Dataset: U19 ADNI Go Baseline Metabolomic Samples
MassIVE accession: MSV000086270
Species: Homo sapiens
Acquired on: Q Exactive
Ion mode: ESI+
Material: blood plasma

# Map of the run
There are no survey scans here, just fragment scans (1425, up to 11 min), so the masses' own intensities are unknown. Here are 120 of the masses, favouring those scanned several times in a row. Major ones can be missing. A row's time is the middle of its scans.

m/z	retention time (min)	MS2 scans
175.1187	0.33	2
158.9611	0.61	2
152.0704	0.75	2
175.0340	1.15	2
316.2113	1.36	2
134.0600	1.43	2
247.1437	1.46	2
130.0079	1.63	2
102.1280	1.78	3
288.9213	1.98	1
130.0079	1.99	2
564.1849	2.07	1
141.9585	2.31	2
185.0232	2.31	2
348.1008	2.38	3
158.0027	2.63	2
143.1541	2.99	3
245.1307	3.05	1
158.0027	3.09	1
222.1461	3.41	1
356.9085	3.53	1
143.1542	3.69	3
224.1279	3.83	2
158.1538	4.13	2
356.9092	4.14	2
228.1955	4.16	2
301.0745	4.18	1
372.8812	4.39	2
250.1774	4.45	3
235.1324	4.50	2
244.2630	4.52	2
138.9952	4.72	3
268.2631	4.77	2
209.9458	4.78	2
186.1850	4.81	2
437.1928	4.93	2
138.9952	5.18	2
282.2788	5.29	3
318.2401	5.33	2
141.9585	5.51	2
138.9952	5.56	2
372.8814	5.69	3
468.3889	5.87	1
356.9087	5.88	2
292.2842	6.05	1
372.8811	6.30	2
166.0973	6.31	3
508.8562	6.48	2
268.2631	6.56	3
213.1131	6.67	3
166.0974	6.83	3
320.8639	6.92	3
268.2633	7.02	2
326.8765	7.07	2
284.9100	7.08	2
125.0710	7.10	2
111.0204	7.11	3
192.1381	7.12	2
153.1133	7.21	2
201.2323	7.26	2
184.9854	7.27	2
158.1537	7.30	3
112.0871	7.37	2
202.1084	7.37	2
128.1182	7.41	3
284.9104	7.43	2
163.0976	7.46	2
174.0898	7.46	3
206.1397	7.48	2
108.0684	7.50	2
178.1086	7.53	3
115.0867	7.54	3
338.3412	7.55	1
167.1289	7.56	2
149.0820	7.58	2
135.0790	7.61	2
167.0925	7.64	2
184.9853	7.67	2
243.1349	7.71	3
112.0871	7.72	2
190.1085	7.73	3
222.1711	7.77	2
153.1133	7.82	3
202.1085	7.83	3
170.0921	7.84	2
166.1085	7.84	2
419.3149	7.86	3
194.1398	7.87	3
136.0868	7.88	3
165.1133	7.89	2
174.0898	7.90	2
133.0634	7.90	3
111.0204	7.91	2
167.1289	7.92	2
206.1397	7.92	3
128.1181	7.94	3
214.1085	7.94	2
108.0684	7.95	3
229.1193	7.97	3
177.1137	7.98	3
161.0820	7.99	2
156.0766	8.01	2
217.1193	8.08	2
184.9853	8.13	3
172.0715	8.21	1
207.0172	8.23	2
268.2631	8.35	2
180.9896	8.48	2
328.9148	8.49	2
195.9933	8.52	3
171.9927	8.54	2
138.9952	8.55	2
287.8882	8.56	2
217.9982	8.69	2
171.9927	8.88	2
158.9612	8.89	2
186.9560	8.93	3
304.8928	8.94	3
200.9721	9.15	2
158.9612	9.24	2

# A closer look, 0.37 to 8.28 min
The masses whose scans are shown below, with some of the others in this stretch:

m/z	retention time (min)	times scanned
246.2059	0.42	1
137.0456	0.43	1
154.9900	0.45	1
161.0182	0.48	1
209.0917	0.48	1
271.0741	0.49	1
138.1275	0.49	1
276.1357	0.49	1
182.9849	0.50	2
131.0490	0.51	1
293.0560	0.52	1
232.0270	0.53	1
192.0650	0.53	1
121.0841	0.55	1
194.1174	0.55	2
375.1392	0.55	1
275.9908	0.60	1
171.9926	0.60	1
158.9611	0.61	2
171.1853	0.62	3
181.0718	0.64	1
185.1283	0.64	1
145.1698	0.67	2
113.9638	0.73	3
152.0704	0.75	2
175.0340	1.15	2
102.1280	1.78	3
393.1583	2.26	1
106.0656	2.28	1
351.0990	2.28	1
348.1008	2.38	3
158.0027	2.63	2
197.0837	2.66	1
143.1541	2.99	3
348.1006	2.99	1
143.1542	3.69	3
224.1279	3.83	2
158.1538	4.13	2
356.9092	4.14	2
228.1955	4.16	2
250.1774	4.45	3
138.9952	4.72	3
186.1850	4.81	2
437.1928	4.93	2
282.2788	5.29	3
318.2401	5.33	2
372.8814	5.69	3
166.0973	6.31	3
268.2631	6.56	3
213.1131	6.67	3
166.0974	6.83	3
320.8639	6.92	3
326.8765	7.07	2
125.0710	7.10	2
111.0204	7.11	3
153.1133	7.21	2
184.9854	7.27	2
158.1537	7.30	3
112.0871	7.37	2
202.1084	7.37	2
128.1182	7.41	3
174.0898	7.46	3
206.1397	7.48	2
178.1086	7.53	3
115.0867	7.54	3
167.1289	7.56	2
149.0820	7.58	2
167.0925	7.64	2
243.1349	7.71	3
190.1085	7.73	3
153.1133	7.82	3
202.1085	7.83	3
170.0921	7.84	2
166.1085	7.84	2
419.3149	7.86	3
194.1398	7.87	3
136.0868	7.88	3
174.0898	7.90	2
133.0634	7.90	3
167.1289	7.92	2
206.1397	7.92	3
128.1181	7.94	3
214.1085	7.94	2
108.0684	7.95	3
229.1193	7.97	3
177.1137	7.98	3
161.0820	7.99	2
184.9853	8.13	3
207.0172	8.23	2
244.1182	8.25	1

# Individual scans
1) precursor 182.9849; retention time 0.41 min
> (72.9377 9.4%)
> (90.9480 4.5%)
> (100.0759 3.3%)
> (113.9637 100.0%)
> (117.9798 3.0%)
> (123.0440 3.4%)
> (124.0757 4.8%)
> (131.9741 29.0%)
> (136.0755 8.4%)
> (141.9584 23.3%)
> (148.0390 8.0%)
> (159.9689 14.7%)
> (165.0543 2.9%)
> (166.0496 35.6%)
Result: Likely inorganic or metal-containing ion. (p = 0.80)

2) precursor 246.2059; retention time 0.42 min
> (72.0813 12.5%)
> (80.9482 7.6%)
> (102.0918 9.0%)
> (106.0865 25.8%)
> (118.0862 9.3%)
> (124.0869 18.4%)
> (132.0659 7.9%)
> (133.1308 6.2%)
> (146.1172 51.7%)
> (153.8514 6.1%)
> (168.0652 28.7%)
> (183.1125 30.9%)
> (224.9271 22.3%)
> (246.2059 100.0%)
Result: Tentative composition C13H28NO3+.

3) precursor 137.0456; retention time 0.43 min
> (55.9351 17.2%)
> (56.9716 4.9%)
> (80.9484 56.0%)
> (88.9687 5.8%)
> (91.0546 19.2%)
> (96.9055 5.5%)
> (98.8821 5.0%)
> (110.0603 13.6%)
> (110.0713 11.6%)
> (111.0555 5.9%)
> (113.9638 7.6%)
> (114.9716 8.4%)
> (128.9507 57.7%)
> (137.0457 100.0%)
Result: Composition C5H5N4O+; not identified further. This scan alone may not settle the call. Much of the strong signal is not assigned to this ion.

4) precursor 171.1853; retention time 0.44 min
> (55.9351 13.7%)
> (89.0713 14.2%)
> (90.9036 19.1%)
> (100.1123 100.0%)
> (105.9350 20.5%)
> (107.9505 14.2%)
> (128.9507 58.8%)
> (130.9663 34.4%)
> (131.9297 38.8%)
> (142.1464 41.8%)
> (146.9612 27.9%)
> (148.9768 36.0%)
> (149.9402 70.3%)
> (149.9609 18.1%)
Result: Likely formula C10H22N2 ([M+H]+, ion C10H23N2+). Much of the strong signal is not assigned to this ion.

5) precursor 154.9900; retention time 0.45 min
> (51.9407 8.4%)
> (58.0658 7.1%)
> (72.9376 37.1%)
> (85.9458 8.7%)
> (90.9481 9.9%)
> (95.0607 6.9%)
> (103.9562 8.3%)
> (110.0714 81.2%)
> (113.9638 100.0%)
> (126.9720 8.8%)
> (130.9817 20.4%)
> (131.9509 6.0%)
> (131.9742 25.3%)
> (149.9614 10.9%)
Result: Likely inorganic or metal-containing ion. (p = 0.80)

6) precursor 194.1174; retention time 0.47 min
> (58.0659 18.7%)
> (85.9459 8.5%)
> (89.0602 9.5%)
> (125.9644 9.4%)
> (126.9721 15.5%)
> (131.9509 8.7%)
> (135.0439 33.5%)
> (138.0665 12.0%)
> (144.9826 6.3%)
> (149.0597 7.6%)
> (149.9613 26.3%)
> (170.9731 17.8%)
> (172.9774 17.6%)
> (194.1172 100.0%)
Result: Composition C11H16NO2+; not identified further. This scan alone may not settle the call.

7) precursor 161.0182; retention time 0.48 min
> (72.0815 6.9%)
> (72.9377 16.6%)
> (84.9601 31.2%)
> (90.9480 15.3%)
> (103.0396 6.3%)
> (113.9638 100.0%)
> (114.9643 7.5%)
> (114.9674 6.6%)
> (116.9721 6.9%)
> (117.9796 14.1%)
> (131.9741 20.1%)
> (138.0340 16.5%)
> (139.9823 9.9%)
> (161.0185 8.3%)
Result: Likely inorganic or metal-containing ion. (p = 0.80)

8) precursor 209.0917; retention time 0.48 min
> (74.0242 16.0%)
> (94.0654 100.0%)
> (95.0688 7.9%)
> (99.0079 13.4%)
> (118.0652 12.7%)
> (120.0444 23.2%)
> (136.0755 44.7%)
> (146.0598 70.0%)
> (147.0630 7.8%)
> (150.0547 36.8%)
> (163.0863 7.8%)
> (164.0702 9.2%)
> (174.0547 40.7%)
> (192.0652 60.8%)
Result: Neutral formula C10H12N2O3 ([M+H]+); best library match Kynurenine, SMILES O=C(O)C(N)CC(=O)c1ccccc1N. No standard was run, so an isomer is possible. (Organooxygen compounds).
Peak assignments:
74.0242 C2H4NO2+
94.0654 C6H8N+ from *c1ccccc1N
99.0079 C4H3O3+
118.0652 C8H8N+ (loss of C2H5NO3)
120.0444 C7H6NO+ from *C(=O)c1ccccc1N
136.0755 C8H10NO+ from *CC(=O)c1ccccc1N
146.0598 C9H8NO+ (loss of CH5NO2)
150.0547 C8H8NO2+ (loss of C2H5NO)
163.0863 C9H11N2O+ (loss of CH2O2)
164.0702 C9H10NO2+ (loss of CH3NO)
174.0547 C10H8NO2+ (loss of H2O + NH3)
192.0652 C10H10NO3+ (loss of NH3)

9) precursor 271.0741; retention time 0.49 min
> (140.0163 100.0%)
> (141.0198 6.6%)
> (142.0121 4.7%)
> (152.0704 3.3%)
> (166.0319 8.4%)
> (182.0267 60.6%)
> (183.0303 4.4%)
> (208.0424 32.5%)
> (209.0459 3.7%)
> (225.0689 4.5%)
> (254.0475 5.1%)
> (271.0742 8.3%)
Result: Likely 3-(Cystein-S-yl)paracetamol, CC(=O)Nc1ccc(O)c(SCC(N)C(=O)O)c1 (C11H14N2O4S, [M+H]+). (p = 0.76). Class: Carboxylic acids and derivatives.
Ranked candidates for C11H14N2O4S [M+H]+:
3-(Cystein-S-yl)paracetamol, CC(=O)Nc1ccc(O)c(SCC(N)C(=O)O)c1: 76%
something else: 24%
Peak assignments:
140.0163 C6H6NOS+
166.0319 C8H8NOS+
182.0267 C8H8NO2S+ from *Sc1cc(NC(C)=O)ccc1O
208.0424 C10H10NO2S+ (loss of CH5NO2)
225.0689 C10H13N2O2S+ (loss of CH2O2)
254.0475 C11H12NO4S+ (loss of NH3)
271.0742 precursor

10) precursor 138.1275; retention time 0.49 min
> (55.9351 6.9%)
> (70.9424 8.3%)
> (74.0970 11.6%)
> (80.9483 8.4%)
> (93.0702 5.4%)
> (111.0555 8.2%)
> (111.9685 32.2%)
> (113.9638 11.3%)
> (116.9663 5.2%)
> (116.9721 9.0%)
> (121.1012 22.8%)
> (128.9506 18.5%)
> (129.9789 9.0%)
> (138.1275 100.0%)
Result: Composition C9H16N+; not identified further.

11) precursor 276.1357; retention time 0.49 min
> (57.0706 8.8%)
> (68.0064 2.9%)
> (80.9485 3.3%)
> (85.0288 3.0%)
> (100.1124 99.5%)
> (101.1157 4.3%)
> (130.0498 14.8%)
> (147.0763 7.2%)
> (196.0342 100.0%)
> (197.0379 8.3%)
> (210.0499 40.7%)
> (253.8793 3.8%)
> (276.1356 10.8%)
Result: Small ions: 147.0763 C5H11N2O3+, 130.0498 C5H8NO3+, 100.1124 C6H14N+. No formula scored well. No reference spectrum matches.

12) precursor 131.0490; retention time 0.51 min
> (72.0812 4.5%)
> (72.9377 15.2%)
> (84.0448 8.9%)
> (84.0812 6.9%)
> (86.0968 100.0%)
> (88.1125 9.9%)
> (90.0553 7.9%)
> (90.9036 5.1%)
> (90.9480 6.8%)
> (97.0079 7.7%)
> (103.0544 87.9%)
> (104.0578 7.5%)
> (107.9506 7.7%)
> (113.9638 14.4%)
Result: Precursor loses CO to 103.0544. Small ions: 103.0544 C8H7+, 84.0812 C5H10N+. No formula scored well. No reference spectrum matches.

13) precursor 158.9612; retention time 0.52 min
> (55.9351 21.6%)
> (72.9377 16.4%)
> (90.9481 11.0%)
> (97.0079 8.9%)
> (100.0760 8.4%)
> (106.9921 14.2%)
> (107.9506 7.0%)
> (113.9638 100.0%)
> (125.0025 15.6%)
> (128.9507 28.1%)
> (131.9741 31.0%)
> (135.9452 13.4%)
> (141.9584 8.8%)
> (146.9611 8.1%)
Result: Likely inorganic or metal-containing ion. (p = 0.80)

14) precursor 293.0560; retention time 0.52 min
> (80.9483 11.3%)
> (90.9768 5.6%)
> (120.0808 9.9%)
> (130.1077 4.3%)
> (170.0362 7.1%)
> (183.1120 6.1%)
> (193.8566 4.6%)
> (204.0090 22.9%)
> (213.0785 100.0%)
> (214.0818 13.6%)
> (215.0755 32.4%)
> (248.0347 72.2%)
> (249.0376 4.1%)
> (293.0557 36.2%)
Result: Comes out with scan 9, and the two masses fit one molecule, C11H14N2O4S, as [M+H]+ there and [M+Na]+ here. The ion is then C11H14N2NaO4S+.

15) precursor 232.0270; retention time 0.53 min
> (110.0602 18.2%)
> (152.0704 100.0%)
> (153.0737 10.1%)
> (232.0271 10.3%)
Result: C8H9NO5S, seen as [M+H]+; assigned to Paracetamol sulfate, CC(=O)Nc1ccc(OS(=O)(=O)O)cc1. (p = 0.91). Class: Organic sulfuric acids and derivatives.
Ranked candidates for C8H9NO5S [M+H]+:
Paracetamol sulfate, CC(=O)Nc1ccc(OS(=O)(=O)O)cc1: 91%
something else: 9%
Peak assignments:
110.0602 C6H8NO+
152.0704 C8H10NO2+ from *Oc1ccc(NC(C)=O)cc1
232.0271 precursor

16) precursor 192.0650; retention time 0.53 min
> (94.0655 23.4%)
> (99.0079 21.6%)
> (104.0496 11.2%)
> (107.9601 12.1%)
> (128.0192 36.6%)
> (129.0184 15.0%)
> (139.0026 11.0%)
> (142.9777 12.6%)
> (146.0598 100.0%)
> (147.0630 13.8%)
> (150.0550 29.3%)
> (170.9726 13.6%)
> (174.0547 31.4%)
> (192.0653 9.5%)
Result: Appears at about the same time as scan 8, and the two masses fit one molecule, C10H12N2O3, as [M+H]+ there and [M+H-NH3]+ here. Going by this scan only: Tentatively 4-anilino-4-oxobut-2-enoic acid, O=C(O)C=CC(=O)Nc1ccccc1 (C10H9NO3, [M+H]+). (p = 0.69).
Ranked candidates for C10H9NO3 [M+H]+:
4-anilino-4-oxobut-2-enoic acid, O=C(O)C=CC(=O)Nc1ccccc1: 69%
something else: 31%
Peak assignments:
94.0655 C6H8N+ (loss of C4H2O3)
99.0079 C4H3O3+ (loss of C6H7N)
104.0496 C7H6N+ (loss of C3H4O3)
146.0598 C9H8NO+ (loss of CH2O2)
150.0550 C8H8NO2+ (loss of C2H2O)
174.0547 C10H8NO2+ (loss of H2O)
192.0653 precursor

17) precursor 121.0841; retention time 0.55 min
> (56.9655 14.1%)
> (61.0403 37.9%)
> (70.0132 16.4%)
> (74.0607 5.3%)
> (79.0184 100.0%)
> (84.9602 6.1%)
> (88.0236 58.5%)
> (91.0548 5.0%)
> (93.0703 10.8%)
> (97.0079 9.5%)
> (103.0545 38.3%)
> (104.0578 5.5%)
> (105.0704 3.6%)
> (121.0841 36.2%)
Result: Tentative composition C8H10N+. What was isolated is the M+1 isotope of that ion.

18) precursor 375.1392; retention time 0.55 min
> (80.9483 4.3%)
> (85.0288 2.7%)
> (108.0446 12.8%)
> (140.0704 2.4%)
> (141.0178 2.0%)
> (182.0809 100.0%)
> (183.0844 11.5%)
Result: [M+NH4]+ of C15H19NO9; a weak lead is COc1cc(NC(C)=O)ccc1OC1OC(C(=O)O)C(O)C(O)C1O or something close to it. (p = 0.63). Class: Organooxygen compounds.
Peak assignments:
108.0446 C6H6NO+
182.0809 C9H12NO3+

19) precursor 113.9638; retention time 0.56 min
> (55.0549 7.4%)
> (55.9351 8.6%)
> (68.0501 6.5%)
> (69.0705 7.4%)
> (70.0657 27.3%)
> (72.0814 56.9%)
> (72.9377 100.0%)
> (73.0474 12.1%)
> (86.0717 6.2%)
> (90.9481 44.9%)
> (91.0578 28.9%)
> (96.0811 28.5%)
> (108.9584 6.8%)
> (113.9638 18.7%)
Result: Probably not a sample metabolite as such: iron adduct ion, FeC2H4NO+. This scan alone may not settle the call. (p = 0.95)

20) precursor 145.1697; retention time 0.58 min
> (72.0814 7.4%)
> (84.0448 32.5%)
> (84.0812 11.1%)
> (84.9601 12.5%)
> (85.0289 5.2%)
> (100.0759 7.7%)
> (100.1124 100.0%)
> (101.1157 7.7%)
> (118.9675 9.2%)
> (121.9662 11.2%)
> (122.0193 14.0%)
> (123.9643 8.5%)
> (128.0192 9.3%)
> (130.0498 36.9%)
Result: Likely formula C8H20N2 ([M+H]+, ion C8H21N2+). Much of the strong signal is not assigned to this ion.

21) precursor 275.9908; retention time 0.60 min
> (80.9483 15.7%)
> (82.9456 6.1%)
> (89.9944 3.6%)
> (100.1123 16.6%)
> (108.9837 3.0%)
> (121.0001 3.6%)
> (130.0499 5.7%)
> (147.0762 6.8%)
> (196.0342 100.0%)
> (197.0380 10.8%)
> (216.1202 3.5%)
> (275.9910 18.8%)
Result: Comes out with scan 15, and together they fit one molecule, C8H9NO5S, as [M+H]+ there and [M+2Na-H]+ here. From this scan alone: Precursor loses SO3 to 196.0342. No formula scored well. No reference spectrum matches.

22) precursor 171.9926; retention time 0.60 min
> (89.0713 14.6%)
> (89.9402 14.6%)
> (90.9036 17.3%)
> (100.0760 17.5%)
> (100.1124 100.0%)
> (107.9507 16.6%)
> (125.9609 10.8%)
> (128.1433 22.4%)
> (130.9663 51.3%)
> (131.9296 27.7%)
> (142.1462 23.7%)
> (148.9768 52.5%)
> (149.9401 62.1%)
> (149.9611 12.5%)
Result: Likely inorganic or metal-containing ion. (p = 0.80)

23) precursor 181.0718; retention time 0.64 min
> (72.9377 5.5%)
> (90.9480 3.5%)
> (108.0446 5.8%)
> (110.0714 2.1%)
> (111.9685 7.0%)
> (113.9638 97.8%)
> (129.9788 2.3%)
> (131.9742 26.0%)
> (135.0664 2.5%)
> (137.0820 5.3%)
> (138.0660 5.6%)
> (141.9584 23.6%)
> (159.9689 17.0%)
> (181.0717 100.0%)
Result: Composition C7H9N4O2+; not identified further. Much of the strong signal is not assigned to this ion.

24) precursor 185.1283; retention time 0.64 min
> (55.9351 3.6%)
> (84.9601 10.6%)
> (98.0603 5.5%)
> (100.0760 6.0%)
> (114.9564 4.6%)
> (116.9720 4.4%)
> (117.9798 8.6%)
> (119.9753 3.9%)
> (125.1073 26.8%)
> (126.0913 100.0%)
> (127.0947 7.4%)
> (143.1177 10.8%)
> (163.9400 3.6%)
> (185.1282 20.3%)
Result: Tentatively N-[3-(2-oxopyrrolidin-1-yl)propyl]acetamide, CC(=O)NCCCN1CCCC1=O (C9H16N2O2, [M+H]+). (p = 0.51).
Ranked candidates for C9H16N2O2 [M+H]+:
N-[3-(2-oxopyrrolidin-1-yl)propyl]acetamide, CC(=O)NCCCN1CCCC1=O: 51%
something else: 49%
Peak assignments:
98.0603 C5H8NO+ (loss of C4H9NO)
100.0760 C5H10NO+ (loss of C4H7NO)
125.1073 C7H13N2+ (loss of C2H4O2)
126.0913 C7H12NO+ (loss of C2H5NO)
143.1177 C7H15N2O+ (loss of C2H2O)
185.1282 precursor

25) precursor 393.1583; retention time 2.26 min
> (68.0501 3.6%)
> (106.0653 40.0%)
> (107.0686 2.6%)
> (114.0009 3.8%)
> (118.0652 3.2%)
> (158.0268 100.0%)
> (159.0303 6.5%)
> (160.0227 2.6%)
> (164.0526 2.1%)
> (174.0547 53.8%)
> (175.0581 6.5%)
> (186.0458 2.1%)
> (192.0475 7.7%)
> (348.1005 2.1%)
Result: Candidate ion formulas, none certain: C18H25N4O4S+, score 0.52. Top candidate: [M+H]+ of C18H24N4O4S. Under C18H25N4O4S+: fragments: 192.0475 C10H10NOS+, 174.0547 C10H8NO2+, 158.0268 C6H8NO2S+, 106.0653 C7H8N+. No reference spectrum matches.

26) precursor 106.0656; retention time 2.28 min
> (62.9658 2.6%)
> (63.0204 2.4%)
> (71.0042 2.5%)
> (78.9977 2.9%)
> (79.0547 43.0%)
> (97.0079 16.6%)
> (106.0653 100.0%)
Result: Tentative composition C7H8N+. (p = 0.86).
Peak assignments:
79.0547 C6H7+ (loss of HCN)
106.0653 precursor

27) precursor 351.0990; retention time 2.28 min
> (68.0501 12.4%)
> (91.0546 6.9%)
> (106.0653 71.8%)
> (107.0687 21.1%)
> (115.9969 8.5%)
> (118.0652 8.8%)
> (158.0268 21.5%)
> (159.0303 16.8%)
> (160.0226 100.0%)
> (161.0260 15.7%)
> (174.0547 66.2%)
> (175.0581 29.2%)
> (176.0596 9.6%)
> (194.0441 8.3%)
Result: Small ions: 118.0652 C8H8N+, 106.0653 C7H8N+, 91.0546 C7H7+. No formula scored well. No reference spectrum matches.

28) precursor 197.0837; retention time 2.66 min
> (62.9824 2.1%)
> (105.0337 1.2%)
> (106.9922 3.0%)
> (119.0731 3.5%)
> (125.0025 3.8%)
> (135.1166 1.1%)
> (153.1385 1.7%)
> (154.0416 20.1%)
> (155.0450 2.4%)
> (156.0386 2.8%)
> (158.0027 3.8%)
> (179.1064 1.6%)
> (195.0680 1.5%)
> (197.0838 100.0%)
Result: [M+H]+ of C10H13ClN2; a weak lead is 1-(3-Chlorophenyl)piperazine, Clc1cccc(N2CCNCC2)c1 or something close to it. (p = 0.57). Class: Diazinanes.
Ranked candidates for C10H13ClN2 [M+H]+:
1-(3-Chlorophenyl)piperazine, Clc1cccc(N2CCNCC2)c1: 31%
Para-Chlorophenylpiperazine, Clc1ccc(N2CCNCC2)cc1: 10%
something else: 59%
Peak assignments:
119.0731 C8H9N+•
125.0025 C6H4ClN+•
154.0416 C8H9ClN+ (loss of C2H5N)
197.0838 precursor

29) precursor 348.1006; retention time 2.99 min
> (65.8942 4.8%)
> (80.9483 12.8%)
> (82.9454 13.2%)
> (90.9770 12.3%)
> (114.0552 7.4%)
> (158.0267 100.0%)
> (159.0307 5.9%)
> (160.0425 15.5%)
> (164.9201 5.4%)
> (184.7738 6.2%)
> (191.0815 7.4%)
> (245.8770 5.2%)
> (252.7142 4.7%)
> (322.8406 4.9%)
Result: Small ions: 114.0552 C5H8NO2+. Candidate ion formulas, none certain: C16H18N3O4S+, score 0.24. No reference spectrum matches.

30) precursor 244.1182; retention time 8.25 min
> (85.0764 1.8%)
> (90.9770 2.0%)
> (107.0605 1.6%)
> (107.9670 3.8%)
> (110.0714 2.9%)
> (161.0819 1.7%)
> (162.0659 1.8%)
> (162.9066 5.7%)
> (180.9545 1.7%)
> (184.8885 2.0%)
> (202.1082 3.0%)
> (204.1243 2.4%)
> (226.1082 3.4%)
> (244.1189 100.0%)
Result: Precursor loses H2O to 226.1082, C2H2O to 202.1082. Small ions: 162.0659 C8H8N3O+, 161.0819 C8H9N4+, 110.0714 C5H8N3+, 107.0605 C6H7N2+, 85.0764 C4H9N2+. Commonly read as 110.0714 (histidine immonium), though other structures fit. No formula scored well. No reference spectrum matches.

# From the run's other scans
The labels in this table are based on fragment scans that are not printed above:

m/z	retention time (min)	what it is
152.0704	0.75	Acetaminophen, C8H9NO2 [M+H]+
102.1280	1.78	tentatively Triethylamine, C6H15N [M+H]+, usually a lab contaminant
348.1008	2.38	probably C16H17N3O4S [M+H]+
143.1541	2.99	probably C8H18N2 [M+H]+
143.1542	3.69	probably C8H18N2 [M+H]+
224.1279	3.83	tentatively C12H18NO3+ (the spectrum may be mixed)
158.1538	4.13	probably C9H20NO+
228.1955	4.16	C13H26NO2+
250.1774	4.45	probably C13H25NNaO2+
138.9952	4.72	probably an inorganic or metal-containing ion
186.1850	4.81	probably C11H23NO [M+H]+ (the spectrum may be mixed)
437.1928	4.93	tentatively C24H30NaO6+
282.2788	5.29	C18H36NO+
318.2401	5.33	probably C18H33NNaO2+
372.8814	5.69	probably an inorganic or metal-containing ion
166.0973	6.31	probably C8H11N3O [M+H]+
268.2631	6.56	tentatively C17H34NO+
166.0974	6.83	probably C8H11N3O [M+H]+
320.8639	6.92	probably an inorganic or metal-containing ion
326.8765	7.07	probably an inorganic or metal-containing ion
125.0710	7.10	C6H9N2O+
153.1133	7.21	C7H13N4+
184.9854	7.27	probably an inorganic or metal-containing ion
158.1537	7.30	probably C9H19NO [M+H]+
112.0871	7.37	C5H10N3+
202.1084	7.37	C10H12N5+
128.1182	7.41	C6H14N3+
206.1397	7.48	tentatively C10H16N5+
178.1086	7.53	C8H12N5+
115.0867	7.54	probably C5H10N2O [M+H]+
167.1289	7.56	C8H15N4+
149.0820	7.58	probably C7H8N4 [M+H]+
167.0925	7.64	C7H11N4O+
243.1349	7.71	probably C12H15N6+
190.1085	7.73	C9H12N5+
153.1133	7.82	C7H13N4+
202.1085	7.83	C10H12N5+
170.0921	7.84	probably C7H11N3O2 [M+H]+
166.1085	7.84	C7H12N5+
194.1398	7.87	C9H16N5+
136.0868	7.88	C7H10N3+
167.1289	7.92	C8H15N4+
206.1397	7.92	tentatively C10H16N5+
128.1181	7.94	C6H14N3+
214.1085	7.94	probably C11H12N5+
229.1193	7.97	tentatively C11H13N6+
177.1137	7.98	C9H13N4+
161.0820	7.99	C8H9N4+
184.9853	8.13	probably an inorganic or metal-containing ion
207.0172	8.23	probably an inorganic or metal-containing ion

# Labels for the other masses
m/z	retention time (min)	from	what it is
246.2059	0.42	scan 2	tentatively C13H28NO3+
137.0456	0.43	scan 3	probably C5H5N4O+ (the spectrum may be mixed)
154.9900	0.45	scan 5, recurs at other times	probably an inorganic or metal-containing ion (perhaps background, or a peak's tail)
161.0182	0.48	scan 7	probably an inorganic or metal-containing ion
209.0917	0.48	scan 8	putatively Kynurenine, C10H12N2O3 [M+H]+
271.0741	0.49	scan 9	likely 3-(Cystein-S-yl)paracetamol, C11H14N2O4S [M+H]+
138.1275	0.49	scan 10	probably C9H16N+
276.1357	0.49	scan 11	unlabelled
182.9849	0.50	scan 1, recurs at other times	probably an inorganic or metal-containing ion (perhaps background, or a peak's tail)
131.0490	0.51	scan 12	unlabelled
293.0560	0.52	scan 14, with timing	probably [M+Na]+ of the molecule that gives 271.0741 (likely 3-(Cystein-S-yl)paracetamol)
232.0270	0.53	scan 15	Paracetamol sulfate, C8H9NO5S [M+H]+
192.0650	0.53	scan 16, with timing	tentatively 4-anilino-4-oxobut-2-enoic acid, C10H9NO3 [M+H]+, though it may just be [M+H-NH3]+ of the molecule that gives 209.0917 (putatively Kynurenine)
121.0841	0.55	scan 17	perhaps an isotope peak of C8H10N+
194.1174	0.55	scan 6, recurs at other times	probably C11H16NO2+ (perhaps background, or a peak's tail)
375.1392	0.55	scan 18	tentatively COc1cc(NC(C)=O)ccc1OC1OC(C(=O)O)C(O)C(O)C1O or an isomer, C15H19NO9 [M+NH4]+
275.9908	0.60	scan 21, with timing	probably [M+2Na-H]+ of the molecule that gives 232.0270 (Paracetamol sulfate)
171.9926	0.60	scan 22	probably an inorganic or metal-containing ion
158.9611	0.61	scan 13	probably an inorganic or metal-containing ion
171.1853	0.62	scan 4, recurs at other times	probably C10H22N2 [M+H]+ (the spectrum may be mixed) (perhaps background, or a peak's tail)
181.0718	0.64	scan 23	probably C7H9N4O2+ (the spectrum may be mixed)
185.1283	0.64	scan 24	tentatively N-[3-(2-oxopyrrolidin-1-yl)propyl]acetamide, C9H16N2O2 [M+H]+
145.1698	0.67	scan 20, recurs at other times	probably C8H20N2 [M+H]+ (the spectrum may be mixed) (perhaps background, or a peak's tail)
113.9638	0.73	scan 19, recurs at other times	probably an iron adduct ion (perhaps background, or a peak's tail)
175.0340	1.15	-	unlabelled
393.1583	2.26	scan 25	unlabelled
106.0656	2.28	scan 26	tentatively C7H8N+
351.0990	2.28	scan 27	unlabelled
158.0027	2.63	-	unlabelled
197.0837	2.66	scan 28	tentatively 1-(3-Chlorophenyl)piperazine or an isomer, C10H13ClN2 [M+H]+
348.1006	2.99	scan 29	unlabelled
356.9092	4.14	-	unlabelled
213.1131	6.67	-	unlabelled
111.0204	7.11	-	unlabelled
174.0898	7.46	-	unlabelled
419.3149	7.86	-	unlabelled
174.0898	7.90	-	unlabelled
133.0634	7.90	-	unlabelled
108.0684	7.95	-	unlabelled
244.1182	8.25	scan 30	unlabelled

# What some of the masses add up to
- At 0.49 min, 2 masses probably come from one molecule, likely 3-(Cystein-S-yl)paracetamol (C11H14N2O4S): 271.0741 [M+H]+ and 293.0560 [M+Na]+.
- At 0.53 min, 2 masses probably come from one molecule, Paracetamol sulfate (C8H9NO5S): 232.0270 [M+H]+ and 275.9908 [M+2Na-H]+.